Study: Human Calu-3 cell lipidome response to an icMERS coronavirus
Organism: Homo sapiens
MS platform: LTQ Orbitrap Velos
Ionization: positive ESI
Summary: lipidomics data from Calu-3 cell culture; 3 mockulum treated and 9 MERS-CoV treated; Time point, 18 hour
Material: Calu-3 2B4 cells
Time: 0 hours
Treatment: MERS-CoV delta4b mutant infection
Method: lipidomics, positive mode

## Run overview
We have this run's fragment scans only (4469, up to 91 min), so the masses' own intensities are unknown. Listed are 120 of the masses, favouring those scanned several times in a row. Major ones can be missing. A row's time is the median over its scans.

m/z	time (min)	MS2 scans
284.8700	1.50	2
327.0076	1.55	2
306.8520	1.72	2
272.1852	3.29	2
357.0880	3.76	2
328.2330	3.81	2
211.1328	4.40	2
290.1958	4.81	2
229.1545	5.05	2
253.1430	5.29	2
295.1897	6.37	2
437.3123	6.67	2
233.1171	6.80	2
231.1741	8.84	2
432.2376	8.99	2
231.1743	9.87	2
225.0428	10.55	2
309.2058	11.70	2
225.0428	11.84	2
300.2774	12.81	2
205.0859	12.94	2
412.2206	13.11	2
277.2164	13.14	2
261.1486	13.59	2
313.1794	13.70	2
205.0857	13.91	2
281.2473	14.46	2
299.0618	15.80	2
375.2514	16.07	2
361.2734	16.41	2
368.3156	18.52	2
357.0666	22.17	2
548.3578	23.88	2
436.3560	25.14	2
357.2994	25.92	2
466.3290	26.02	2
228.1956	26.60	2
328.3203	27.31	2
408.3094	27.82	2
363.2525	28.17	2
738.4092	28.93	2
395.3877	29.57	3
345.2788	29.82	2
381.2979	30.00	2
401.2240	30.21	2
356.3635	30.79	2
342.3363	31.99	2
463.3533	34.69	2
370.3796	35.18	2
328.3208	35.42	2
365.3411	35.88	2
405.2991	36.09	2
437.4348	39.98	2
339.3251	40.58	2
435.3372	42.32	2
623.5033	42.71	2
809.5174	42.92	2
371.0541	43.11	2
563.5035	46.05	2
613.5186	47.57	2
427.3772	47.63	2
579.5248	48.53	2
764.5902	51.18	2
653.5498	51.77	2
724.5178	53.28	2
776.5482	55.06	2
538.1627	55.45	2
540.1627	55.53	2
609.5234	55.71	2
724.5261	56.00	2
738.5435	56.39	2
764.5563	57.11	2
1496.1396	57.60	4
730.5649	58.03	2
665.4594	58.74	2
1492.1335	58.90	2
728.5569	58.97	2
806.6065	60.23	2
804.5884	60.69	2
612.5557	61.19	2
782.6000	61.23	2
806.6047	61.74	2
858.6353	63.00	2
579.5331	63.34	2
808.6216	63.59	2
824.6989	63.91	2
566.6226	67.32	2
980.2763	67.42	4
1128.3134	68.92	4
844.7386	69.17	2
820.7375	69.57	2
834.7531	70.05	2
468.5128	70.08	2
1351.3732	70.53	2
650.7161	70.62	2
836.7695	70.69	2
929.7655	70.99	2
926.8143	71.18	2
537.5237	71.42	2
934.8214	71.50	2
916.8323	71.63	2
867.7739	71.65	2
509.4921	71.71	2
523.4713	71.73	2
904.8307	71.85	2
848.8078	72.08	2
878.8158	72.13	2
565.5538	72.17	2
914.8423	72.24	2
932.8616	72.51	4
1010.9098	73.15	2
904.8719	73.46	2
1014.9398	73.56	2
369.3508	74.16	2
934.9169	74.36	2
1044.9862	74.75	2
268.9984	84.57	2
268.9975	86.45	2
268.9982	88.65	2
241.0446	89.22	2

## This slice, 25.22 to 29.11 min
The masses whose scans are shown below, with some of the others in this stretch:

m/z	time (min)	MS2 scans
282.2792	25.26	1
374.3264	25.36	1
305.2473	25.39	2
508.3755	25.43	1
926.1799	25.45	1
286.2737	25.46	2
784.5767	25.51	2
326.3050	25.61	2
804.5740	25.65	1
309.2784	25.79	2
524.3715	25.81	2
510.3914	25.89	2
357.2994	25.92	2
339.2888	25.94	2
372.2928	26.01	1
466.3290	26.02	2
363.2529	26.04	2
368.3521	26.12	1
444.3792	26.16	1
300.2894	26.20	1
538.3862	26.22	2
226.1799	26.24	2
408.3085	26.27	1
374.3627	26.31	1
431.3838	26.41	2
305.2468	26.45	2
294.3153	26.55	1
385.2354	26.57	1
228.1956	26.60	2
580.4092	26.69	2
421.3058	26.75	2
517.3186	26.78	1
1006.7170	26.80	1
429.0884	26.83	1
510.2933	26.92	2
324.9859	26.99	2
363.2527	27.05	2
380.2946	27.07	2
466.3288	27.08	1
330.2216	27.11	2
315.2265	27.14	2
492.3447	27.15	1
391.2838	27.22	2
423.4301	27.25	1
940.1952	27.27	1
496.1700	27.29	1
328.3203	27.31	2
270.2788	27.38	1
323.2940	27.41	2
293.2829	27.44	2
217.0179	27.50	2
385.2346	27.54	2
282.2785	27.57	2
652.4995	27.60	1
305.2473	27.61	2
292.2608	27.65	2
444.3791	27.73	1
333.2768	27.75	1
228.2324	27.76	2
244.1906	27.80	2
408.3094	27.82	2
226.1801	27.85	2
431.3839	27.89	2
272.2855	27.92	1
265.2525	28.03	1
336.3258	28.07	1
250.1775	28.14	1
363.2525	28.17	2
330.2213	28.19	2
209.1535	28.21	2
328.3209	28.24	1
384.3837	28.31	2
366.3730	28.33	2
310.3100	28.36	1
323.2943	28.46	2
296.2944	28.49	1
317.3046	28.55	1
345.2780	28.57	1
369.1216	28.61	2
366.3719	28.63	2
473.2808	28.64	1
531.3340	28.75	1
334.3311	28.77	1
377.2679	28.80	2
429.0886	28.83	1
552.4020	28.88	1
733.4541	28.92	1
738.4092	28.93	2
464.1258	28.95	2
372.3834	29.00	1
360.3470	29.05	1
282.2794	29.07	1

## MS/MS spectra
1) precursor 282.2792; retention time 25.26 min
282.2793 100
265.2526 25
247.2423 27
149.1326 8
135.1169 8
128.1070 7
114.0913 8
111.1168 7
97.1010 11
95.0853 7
[M+H]+ of FA 18:1 amide, C18H35NO; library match, given at the level the spectrum supports. Double-bond position and branching are not determined.
Peak assignments:
282.2793 = C18H36NO+ precursor
265.2526 = C18H33O+ (NH3 lost)
247.2423 = C18H31+ (H2O + NH3 lost)
149.1326 = C11H17+
135.1169 = C10H15+
128.1070 = C7H14NO+
114.0913 = C6H12NO+
111.1168 = C8H15+
97.1010 = C7H13+
95.0853 = C7H11+

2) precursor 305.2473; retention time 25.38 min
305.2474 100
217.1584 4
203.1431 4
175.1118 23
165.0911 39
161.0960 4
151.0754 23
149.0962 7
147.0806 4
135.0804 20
Composition C20H33O2+; not identified further. Estimated probability 1.00.
Peak assignments:
305.2474 = C20H33O2+ precursor
217.1584 = C15H21O+ (C5H12O lost)
203.1431 = C14H19O+
175.1118 = C12H15O+
165.0911 = C10H13O2+
161.0960 = C11H13O+
151.0754 = C9H11O2+
149.0962 = C10H13O+
147.0806 = C10H11O+
135.0804 = C9H11O+

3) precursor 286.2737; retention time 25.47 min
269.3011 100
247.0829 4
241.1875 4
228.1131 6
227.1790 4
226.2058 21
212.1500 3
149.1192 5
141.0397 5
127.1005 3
Best ion formula, uncertain: C17H36NO2+. Much of the strong signal is not assigned to this ion.

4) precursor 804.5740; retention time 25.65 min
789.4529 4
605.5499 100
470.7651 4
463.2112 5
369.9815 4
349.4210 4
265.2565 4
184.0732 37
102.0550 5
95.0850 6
Ion C43H83NO10P+, likely [M+H]+ of C43H82NO10P; structure open. Estimated probability 0.95. Likely class: Glycerophospholipids.
Peak assignments:
605.5499 = C39H73O4+
184.0732 = C5H15NO4P+
102.0550 = C4H8NO2+
95.0850 = C7H11+

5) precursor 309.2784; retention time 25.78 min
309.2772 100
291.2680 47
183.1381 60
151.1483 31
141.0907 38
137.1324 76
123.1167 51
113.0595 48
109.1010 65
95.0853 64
Composition C20H37O2+; not identified further. Estimated probability 1.00.
Peak assignments:
309.2772 = C20H37O2+ precursor
291.2680 = C20H35O+ (H2O lost)
183.1381 = C11H19O2+
151.1483 = C11H19+
141.0907 = C8H13O2+
137.1324 = C10H17+
123.1167 = C9H15+
113.0595 = C6H9O2+
109.1010 = C8H13+
95.0853 = C7H11+

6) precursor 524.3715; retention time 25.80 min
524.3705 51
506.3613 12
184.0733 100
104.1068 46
lysophosphatidylcholine; LPC 18:0; C26H54NO7P; [M+H]+. The spectrum gives chain length, not branching or attachment site.
Peak assignments:
524.3705 = C26H55NO7P+ precursor
506.3613 = C26H53NO6P+ (H2O lost)
184.0733 = C5H15NO4P+
104.1068 = C5H14NO+

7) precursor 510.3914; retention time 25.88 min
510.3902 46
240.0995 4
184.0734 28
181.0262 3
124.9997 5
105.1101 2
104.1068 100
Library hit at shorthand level: LPC O-18:0 | C26H56NO6P | [M+H]+.
Peak assignments:
510.3902 = C26H57NO6P+ precursor
240.0995 = C8H19NO5P+
184.0734 = C5H15NO4P+
181.0262 = C5H10O5P+
124.9997 = C2H6O4P+
104.1068 = C5H14NO+

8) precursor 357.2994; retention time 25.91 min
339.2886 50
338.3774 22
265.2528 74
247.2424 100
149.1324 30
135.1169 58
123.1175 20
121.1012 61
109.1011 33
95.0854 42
Level 3: C21H40O4 | [M+H]+ | MG 18:1 or isomer. The chain is known only by its carbons and double bonds.
Peak assignments:
339.2886 = C21H39O3+ (H2O lost)
265.2528 = C18H33O+ (C3H8O3 lost)
247.2424 = C18H31+
149.1324 = C11H17+
135.1169 = C10H15+
123.1175 = C9H15+
121.1012 = C9H13+
109.1011 = C8H13+
95.0854 = C7H11+

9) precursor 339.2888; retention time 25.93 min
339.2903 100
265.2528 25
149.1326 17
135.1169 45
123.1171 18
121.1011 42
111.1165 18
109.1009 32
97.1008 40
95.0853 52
Composition C21H39O3+; not identified further. Estimated probability 1.00.
Peak assignments:
339.2903 = C21H39O3+ precursor
265.2528 = C18H33O+ (C3H6O2 lost)
149.1326 = C11H17+
135.1169 = C10H15+
123.1171 = C9H15+
121.1011 = C9H13+
111.1165 = C8H15+
109.1009 = C8H13+
97.1008 = C7H13+
95.0853 = C7H11+

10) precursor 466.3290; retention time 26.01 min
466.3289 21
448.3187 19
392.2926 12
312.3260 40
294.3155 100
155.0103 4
Ion C23H49NO6P+, likely [M+H]+ of C23H48NO6P; structure open. Estimated probability 0.98. Likely class: Glycerophospholipids.
Peak assignments:
466.3289 = C23H49NO6P+ precursor
448.3187 = C23H47NO5P+ (H2O lost)
392.2926 = C20H43NO4P+ (C3H6O2 lost)
312.3260 = C20H42NO+
294.3155 = C20H40N+
155.0103 = C3H8O5P+

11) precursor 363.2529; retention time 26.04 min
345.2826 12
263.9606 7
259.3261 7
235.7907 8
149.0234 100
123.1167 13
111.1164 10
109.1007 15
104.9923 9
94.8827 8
Ion C22H35O4+, likely [M+H]+ of C22H34O4; structure open. Estimated probability 0.93. Likely class: Benzene and substituted derivatives.
Peak assignments:
149.0234 = C8H5O3+
123.1167 = C9H15+
111.1164 = C8H15+
109.1007 = C8H13+
Structure candidates for C22H34O4 [M+H]+, most likely first:
Diheptyl phthalate, CCCCCCCOC(=O)c1ccccc1C(=O)OCCCCCCC, p=9%
2-tetradecoxycarbonylbenzoic acid, CCCCCCCCCCCCCCOC(=O)c1ccccc1C(=O)O, p=5%
Diisoheptyl phthalate, CC(C)CCCCOC(=O)c1ccccc1C(=O)OCCCCC(C)C, p=4%
none of these, p=82%

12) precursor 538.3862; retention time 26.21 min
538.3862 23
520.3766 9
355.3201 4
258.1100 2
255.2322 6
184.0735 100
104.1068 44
LPC 19:0, C27H56NO7P, [M+H]+; lysophosphatidylcholine by its class-specific fragments. The spectrum gives chain length, not branching or attachment site.
Peak assignments:
538.3862 = C27H57NO7P+ precursor
520.3766 = C27H55NO6P+ (H2O lost)
255.2322 = C16H31O2+
184.0735 = C5H15NO4P+
104.1068 = C5H14NO+

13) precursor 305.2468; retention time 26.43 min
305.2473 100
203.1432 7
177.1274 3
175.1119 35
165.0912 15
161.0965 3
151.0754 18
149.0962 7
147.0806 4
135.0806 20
Composition C20H33O2+; not identified further. Estimated probability 1.00.
Peak assignments:
305.2473 = C20H33O2+ precursor
203.1432 = C14H19O+
177.1274 = C12H17O+
175.1119 = C12H15O+
165.0912 = C10H13O2+
161.0965 = C11H13O+
151.0754 = C9H11O2+
149.0962 = C10H13O+
147.0806 = C10H11O+
135.0806 = C9H11O+

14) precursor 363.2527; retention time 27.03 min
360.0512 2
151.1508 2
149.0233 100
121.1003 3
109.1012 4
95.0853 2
Ion C22H35O4+, likely [M+H]+ of C22H34O4; structure open. Estimated probability 0.98.
Peak assignments:
149.0233 = C8H5O3+
Structure candidates for C22H34O4 [M+H]+, most likely first:
Diheptyl phthalate, CCCCCCCOC(=O)c1ccccc1C(=O)OCCCCCCC, p=9%
2-tetradecoxycarbonylbenzoic acid, CCCCCCCCCCCCCCOC(=O)c1ccccc1C(=O)O, p=5%
Diisoheptyl phthalate, CC(C)CCCCOC(=O)c1ccccc1C(=O)OCCCCC(C)C, p=4%
none of these, p=82%

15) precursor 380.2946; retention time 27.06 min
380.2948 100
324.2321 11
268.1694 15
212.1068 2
Ion C26H38NO+, likely [M+H]+ of C26H37NO; structure open. Estimated probability 0.92.
Peak assignments:
380.2948 = C26H38NO+ precursor
324.2321 = C22H30NO+ (C4H8 lost)
268.1694 = C18H22NO+
212.1068 = C14H14NO+
Structure candidates for C26H37NO [M+H]+, most likely first:
2-phenyl-N-(2,4,6-tritert-butylphenyl)acetamide, CC(C)(C)c1cc(C(C)(C)C)c(NC(=O)Cc2ccccc2)c(C(C)(C)C)c1, p=22%
Cc1ccc(C(=O)Nc2c(C(C)(C)C)cc(C(C)(C)C)cc2C(C)(C)C)cc1 (in silico), p=4%
none of these, p=74%

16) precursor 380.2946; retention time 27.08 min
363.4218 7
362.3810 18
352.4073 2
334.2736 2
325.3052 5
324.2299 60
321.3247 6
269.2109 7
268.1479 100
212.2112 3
Composition C26H38NO+; not identified further. This scan alone may not settle the call.

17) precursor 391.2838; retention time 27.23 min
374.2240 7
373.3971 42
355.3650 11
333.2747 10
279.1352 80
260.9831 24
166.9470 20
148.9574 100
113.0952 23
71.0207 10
Best ion formula, uncertain: C24H39O4+. Much of the strong signal is not assigned to this ion.

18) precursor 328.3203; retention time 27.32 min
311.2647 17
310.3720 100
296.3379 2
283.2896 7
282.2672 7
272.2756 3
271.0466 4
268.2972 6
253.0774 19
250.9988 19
Best ion formula, uncertain: C20H42NO2+. Much of the strong signal is not assigned to this ion.

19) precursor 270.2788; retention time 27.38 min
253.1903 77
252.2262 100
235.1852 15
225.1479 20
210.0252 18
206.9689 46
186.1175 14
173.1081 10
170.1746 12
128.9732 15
Best ion formula, uncertain: C17H36NO+. Much of the strong signal is not assigned to this ion.

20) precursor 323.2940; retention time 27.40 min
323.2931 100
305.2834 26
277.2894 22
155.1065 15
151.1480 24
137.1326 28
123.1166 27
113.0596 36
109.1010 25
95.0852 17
Ion C21H39O2+, likely [M+H]+ of C21H38O2; structure open. Estimated probability 0.81.
Peak assignments:
323.2931 = C21H39O2+ precursor
305.2834 = C21H37O+ (H2O lost)
277.2894 = C20H37+ (CH2O2 lost)
155.1065 = C9H15O2+
151.1480 = C11H19+
137.1326 = C10H17+
123.1166 = C9H15+
113.0596 = C6H9O2+
109.1010 = C8H13+
95.0852 = C7H11+
Structure candidates for C21H38O2 [M+H]+, most likely first:
3-Hexadecyl-5-methylfuran-2(5H)-one, CCCCCCCCCCCCCCCCC1=CC(C)OC1=O, p=16%
none of these, p=84%

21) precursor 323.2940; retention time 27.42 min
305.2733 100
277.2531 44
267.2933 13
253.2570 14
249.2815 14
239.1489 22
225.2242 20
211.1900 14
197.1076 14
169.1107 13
Composition C21H39O2+; not identified further. This scan alone may not settle the call. Much of the strong signal is not assigned to this ion.

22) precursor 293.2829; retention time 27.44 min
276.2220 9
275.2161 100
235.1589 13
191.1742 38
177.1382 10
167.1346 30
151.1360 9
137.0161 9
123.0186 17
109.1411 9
Composition C20H37O+; not identified further. This scan alone may not settle the call. Much of the strong signal is not assigned to this ion.

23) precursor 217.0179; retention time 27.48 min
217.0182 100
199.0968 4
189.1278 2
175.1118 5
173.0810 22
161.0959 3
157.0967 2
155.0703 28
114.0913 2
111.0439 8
Low-mass fragments fit 111.0439 C6H7O2+. Formula: undetermined. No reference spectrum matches.

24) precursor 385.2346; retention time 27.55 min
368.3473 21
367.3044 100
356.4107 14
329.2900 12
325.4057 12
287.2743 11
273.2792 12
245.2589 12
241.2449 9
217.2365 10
Best ion formula, uncertain: C22H34NaO4+. This scan alone may not settle the call. Much of the strong signal is not assigned to this ion.

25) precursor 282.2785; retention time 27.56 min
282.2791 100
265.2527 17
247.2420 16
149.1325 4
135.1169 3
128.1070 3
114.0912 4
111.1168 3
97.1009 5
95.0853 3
A weak lead: FA 18:1 amide, C18H35NO, [M+H]+. Estimated probability 0.60.
Peak assignments:
282.2791 = C18H36NO+ precursor
265.2527 = C18H33O+ (NH3 lost)
247.2420 = C18H31+ (H2O + NH3 lost)
149.1325 = C11H17+
135.1169 = C10H15+
128.1070 = C7H14NO+
114.0912 = C6H12NO+
111.1168 = C8H15+
97.1009 = C7H13+
95.0853 = C7H11+

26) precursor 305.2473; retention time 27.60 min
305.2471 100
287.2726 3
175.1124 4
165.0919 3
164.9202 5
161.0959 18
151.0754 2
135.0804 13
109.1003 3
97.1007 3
Ion C20H33O2+, likely [M+H]+ of C20H32O2; structure open. Estimated probability 0.72.
Peak assignments:
305.2471 = C20H33O2+ precursor
175.1124 = C12H15O+
165.0919 = C10H13O2+
161.0959 = C11H13O+
151.0754 = C9H11O2+
135.0804 = C9H11O+
109.1003 = C8H13+
97.1007 = C7H13+

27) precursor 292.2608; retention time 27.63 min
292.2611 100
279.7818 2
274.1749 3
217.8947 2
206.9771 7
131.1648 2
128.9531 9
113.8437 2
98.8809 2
Best ion formula, uncertain: C17H35NNaO+. This ion alone may not settle the call.

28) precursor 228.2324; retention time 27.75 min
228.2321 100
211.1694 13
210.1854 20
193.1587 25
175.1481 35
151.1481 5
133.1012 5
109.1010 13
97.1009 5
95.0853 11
Best ion formula, uncertain: C14H30NO+.

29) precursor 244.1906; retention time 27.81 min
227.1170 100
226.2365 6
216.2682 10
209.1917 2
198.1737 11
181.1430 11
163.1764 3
Best ion formula, uncertain: C13H26NO3+. This scan alone may not settle the call. Much of the strong signal is not assigned to this ion.

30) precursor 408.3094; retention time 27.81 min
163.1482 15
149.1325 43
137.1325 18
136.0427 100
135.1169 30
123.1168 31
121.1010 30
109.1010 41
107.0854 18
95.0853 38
Best ion formula, uncertain: C24H42NO4+. This scan alone may not settle the call. Estimated probability 0.70.
Peak assignments:
163.1482 = C12H19+
149.1325 = C11H17+
137.1325 = C10H17+
135.1169 = C10H15+
123.1168 = C9H15+
121.1010 = C9H13+
109.1010 = C8H13+
107.0854 = C8H11+
95.0853 = C7H11+

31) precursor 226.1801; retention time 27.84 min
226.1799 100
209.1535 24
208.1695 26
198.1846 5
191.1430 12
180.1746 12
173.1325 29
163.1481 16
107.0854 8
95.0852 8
Composition C13H24NO2+; not identified further. Estimated probability 1.00.
Peak assignments:
226.1799 = C13H24NO2+ precursor
209.1535 = C13H21O2+ (NH3 lost)
208.1695 = C13H22NO+ (H2O lost)
198.1846 = C12H24NO+ (CO lost)
191.1430 = C13H19O+ (H2O + NH3 lost)
180.1746 = C12H22N+ (CH2O2 lost)
173.1325 = C13H17+ (2 H2O + NH3 lost)
163.1481 = C12H19+ (CH5NO2 lost)
107.0854 = C8H11+
95.0852 = C7H11+

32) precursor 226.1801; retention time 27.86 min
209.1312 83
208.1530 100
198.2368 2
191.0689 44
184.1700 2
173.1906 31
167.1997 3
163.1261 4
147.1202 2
Composition C13H24NO2+; not identified further. This scan alone may not settle the call. Much of the strong signal is not assigned to this ion.

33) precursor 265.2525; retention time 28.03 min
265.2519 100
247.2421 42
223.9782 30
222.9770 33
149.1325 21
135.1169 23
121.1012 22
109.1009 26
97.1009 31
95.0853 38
Composition C18H33O+; not identified further. Estimated probability 1.00. Likely class: Fatty Acyls.
Peak assignments:
265.2519 = C18H33O+ precursor
247.2421 = C18H31+ (H2O lost)
149.1325 = C11H17+
135.1169 = C10H15+
121.1012 = C9H13+
109.1009 = C8H13+
97.1009 = C7H13+
95.0853 = C7H11+

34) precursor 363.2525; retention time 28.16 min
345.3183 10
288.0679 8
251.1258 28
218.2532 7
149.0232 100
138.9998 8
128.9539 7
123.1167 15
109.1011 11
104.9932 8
Composition C22H35O4+; not identified further. This scan alone may not settle the call. Estimated probability 0.90.
Peak assignments:
149.0232 = C8H5O3+
123.1167 = C9H15+
109.1011 = C8H13+

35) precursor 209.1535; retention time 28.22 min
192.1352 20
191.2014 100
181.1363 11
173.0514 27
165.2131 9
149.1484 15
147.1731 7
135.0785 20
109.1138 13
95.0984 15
Composition C13H21O2+; not identified further. This scan alone may not settle the call. Much of the strong signal is not assigned to this ion.

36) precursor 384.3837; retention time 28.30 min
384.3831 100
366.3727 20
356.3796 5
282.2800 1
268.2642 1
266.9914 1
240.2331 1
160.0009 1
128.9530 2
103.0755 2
Best ion formula, uncertain: C24H50NO2+. Estimated probability 0.86.
Peak assignments:
384.3831 = C24H50NO2+ precursor
366.3727 = C24H48NO+ (H2O lost)
268.2642 = C17H34NO+
240.2331 = C15H30NO+
103.0755 = C5H11O2+
Structure candidates for C24H49NO2 [M+H]+, most likely first:
NAE 22:0, CCCCCCCCCCCCCCCCCCCCCC(=O)NCCO, p=7%
CCCCCCNC(=O)CCCCCCCCCCC(O)CCCCCC (in silico), p=6%
none of these, p=87%

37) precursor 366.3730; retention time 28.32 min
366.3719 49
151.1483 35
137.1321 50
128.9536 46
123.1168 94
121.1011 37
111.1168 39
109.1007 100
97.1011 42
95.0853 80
Composition C24H48NO+; not identified further. Estimated probability 0.91.
Peak assignments:
366.3719 = C24H48NO+ precursor
151.1483 = C11H19+
137.1321 = C10H17+
123.1168 = C9H15+
121.1011 = C9H13+
111.1168 = C8H15+
109.1007 = C8H13+
97.1011 = C7H13+
95.0853 = C7H11+

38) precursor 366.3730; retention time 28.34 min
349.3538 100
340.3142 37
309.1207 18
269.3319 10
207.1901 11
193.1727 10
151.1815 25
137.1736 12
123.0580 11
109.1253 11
Best ion formula, uncertain: C24H48NO+. This scan alone may not settle the call. Much of the strong signal is not assigned to this ion.

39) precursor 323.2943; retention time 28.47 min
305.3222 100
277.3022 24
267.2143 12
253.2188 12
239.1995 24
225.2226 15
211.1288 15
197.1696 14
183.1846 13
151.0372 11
Composition C21H39O2+; not identified further. This scan alone may not settle the call. Much of the strong signal is not assigned to this ion.

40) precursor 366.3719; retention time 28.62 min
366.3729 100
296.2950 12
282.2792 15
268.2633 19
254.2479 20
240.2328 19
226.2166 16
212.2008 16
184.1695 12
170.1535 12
Ion C24H48NO+, likely [M+H]+ of C24H47NO; structure open. Estimated probability 0.98.
Peak assignments:
366.3729 = C24H48NO+ precursor
296.2950 = C19H38NO+ (C5H10 lost)
282.2792 = C18H36NO+ (C6H12 lost)
268.2633 = C17H34NO+ (C7H14 lost)
254.2479 = C16H32NO+
240.2328 = C15H30NO+
226.2166 = C14H28NO+
212.2008 = C13H26NO+
184.1695 = C11H22NO+
170.1535 = C10H20NO+

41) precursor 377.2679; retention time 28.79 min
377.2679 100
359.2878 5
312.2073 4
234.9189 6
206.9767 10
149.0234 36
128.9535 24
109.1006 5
Best ion formula, uncertain: C23H37O4+.

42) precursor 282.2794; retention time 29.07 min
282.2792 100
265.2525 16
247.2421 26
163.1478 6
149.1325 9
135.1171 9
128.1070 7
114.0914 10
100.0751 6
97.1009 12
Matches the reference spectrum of FA 18:1 amide: C18H35NO, ion [M+H]+. The chain is known only by its carbons and double bonds. Compound class: fatty acid amide.
Peak assignments:
282.2792 = C18H36NO+ precursor
265.2525 = C18H33O+ (NH3 lost)
247.2421 = C18H31+ (H2O + NH3 lost)
149.1325 = C11H17+
135.1171 = C10H15+
128.1070 = C7H14NO+
114.0914 = C6H12NO+
100.0751 = C5H10NO+
97.1009 = C7H13+

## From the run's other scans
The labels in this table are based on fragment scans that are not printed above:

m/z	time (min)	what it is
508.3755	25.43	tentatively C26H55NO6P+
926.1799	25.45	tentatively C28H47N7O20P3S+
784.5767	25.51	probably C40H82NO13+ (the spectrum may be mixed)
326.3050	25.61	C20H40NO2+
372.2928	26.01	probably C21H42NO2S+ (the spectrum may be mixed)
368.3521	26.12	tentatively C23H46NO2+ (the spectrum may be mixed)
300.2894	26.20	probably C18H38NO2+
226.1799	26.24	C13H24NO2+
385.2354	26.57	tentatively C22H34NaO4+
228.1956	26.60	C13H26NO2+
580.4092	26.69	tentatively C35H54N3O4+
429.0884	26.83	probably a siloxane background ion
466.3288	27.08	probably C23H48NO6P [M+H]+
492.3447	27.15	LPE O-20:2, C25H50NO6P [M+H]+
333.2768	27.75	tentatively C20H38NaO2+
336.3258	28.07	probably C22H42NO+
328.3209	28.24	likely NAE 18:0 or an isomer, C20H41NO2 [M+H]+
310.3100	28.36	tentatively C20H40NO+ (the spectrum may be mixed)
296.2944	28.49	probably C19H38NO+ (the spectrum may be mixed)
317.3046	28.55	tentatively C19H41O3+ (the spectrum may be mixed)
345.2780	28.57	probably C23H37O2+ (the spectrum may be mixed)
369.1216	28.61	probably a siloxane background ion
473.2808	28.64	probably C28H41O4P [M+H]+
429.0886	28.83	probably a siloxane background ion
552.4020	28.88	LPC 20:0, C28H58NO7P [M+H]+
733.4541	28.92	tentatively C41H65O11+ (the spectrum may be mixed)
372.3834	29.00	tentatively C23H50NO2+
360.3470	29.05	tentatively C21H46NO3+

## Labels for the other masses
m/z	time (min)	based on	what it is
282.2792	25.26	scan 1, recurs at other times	putatively FA 18:1 amide, C18H35NO [M+H]+, usually a lab contaminant (perhaps background, or a peak's tail)
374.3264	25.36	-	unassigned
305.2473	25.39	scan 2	C20H33O2+
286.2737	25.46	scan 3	tentatively C17H36NO2+ (the spectrum may be mixed)
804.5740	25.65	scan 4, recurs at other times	probably C43H82NO10P [M+H]+ (perhaps background, or a peak's tail)
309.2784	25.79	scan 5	C20H37O2+
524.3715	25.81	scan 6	LPC 18:0, C26H54NO7P [M+H]+
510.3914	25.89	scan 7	putatively LPC O-18:0, C26H56NO6P [M+H]+
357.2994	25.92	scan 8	tentatively MG 18:1 or an isomer, C21H40O4 [M+H]+
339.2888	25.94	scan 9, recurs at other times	C21H39O3+ (perhaps background, or a peak's tail)
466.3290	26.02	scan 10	probably C23H48NO6P [M+H]+
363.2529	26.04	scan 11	probably C22H34O4 [M+H]+
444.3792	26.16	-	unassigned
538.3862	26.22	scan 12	LPC 19:0, C27H56NO7P [M+H]+
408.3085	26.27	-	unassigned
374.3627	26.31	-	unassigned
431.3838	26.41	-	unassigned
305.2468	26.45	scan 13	C20H33O2+
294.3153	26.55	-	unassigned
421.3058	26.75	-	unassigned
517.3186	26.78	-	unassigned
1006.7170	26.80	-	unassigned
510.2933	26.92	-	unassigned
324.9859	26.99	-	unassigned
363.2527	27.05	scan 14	probably C22H34O4 [M+H]+
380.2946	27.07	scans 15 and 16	probably C26H37NO [M+H]+
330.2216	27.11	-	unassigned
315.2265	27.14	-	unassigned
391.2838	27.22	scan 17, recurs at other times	tentatively C24H39O4+ (the spectrum may be mixed) (perhaps background, or a peak's tail)
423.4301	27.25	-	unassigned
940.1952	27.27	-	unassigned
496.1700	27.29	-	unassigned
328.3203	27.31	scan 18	tentatively C20H42NO2+ (the spectrum may be mixed)
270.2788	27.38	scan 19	tentatively C17H36NO+ (the spectrum may be mixed)
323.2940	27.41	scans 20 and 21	probably C21H38O2 [M+H]+
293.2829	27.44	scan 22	probably C20H37O+ (the spectrum may be mixed)
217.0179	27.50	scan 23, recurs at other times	unassigned (perhaps background, or a peak's tail)
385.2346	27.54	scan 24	tentatively C22H34NaO4+ (the spectrum may be mixed)
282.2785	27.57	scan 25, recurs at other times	tentatively FA 18:1 amide, C18H35NO [M+H]+, usually a lab contaminant (perhaps background, or a peak's tail)
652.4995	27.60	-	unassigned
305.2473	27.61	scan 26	probably C20H32O2 [M+H]+
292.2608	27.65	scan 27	tentatively C17H35NNaO+
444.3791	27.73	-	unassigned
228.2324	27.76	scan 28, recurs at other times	tentatively C14H30NO+ (perhaps background, or a peak's tail)
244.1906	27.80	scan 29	tentatively C13H26NO3+ (the spectrum may be mixed)
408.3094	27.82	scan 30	tentatively C24H42NO4+
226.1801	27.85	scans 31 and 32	C13H24NO2+
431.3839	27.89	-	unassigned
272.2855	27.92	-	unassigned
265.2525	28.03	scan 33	C18H33O+
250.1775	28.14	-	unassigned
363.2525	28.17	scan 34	probably C22H35O4+
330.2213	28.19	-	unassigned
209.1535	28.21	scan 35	probably C13H21O2+ (the spectrum may be mixed)
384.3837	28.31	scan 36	tentatively C24H50NO2+
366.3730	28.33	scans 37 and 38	C24H48NO+
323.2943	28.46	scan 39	probably C21H39O2+ (the spectrum may be mixed)
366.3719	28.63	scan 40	probably C24H47NO [M+H]+
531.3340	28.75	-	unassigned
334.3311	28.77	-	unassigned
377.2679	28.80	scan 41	tentatively C23H37O4+
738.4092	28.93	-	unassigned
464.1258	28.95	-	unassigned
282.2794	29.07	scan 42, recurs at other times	putatively FA 18:1 amide, C18H35NO [M+H]+, usually a lab contaminant (perhaps background, or a peak's tail)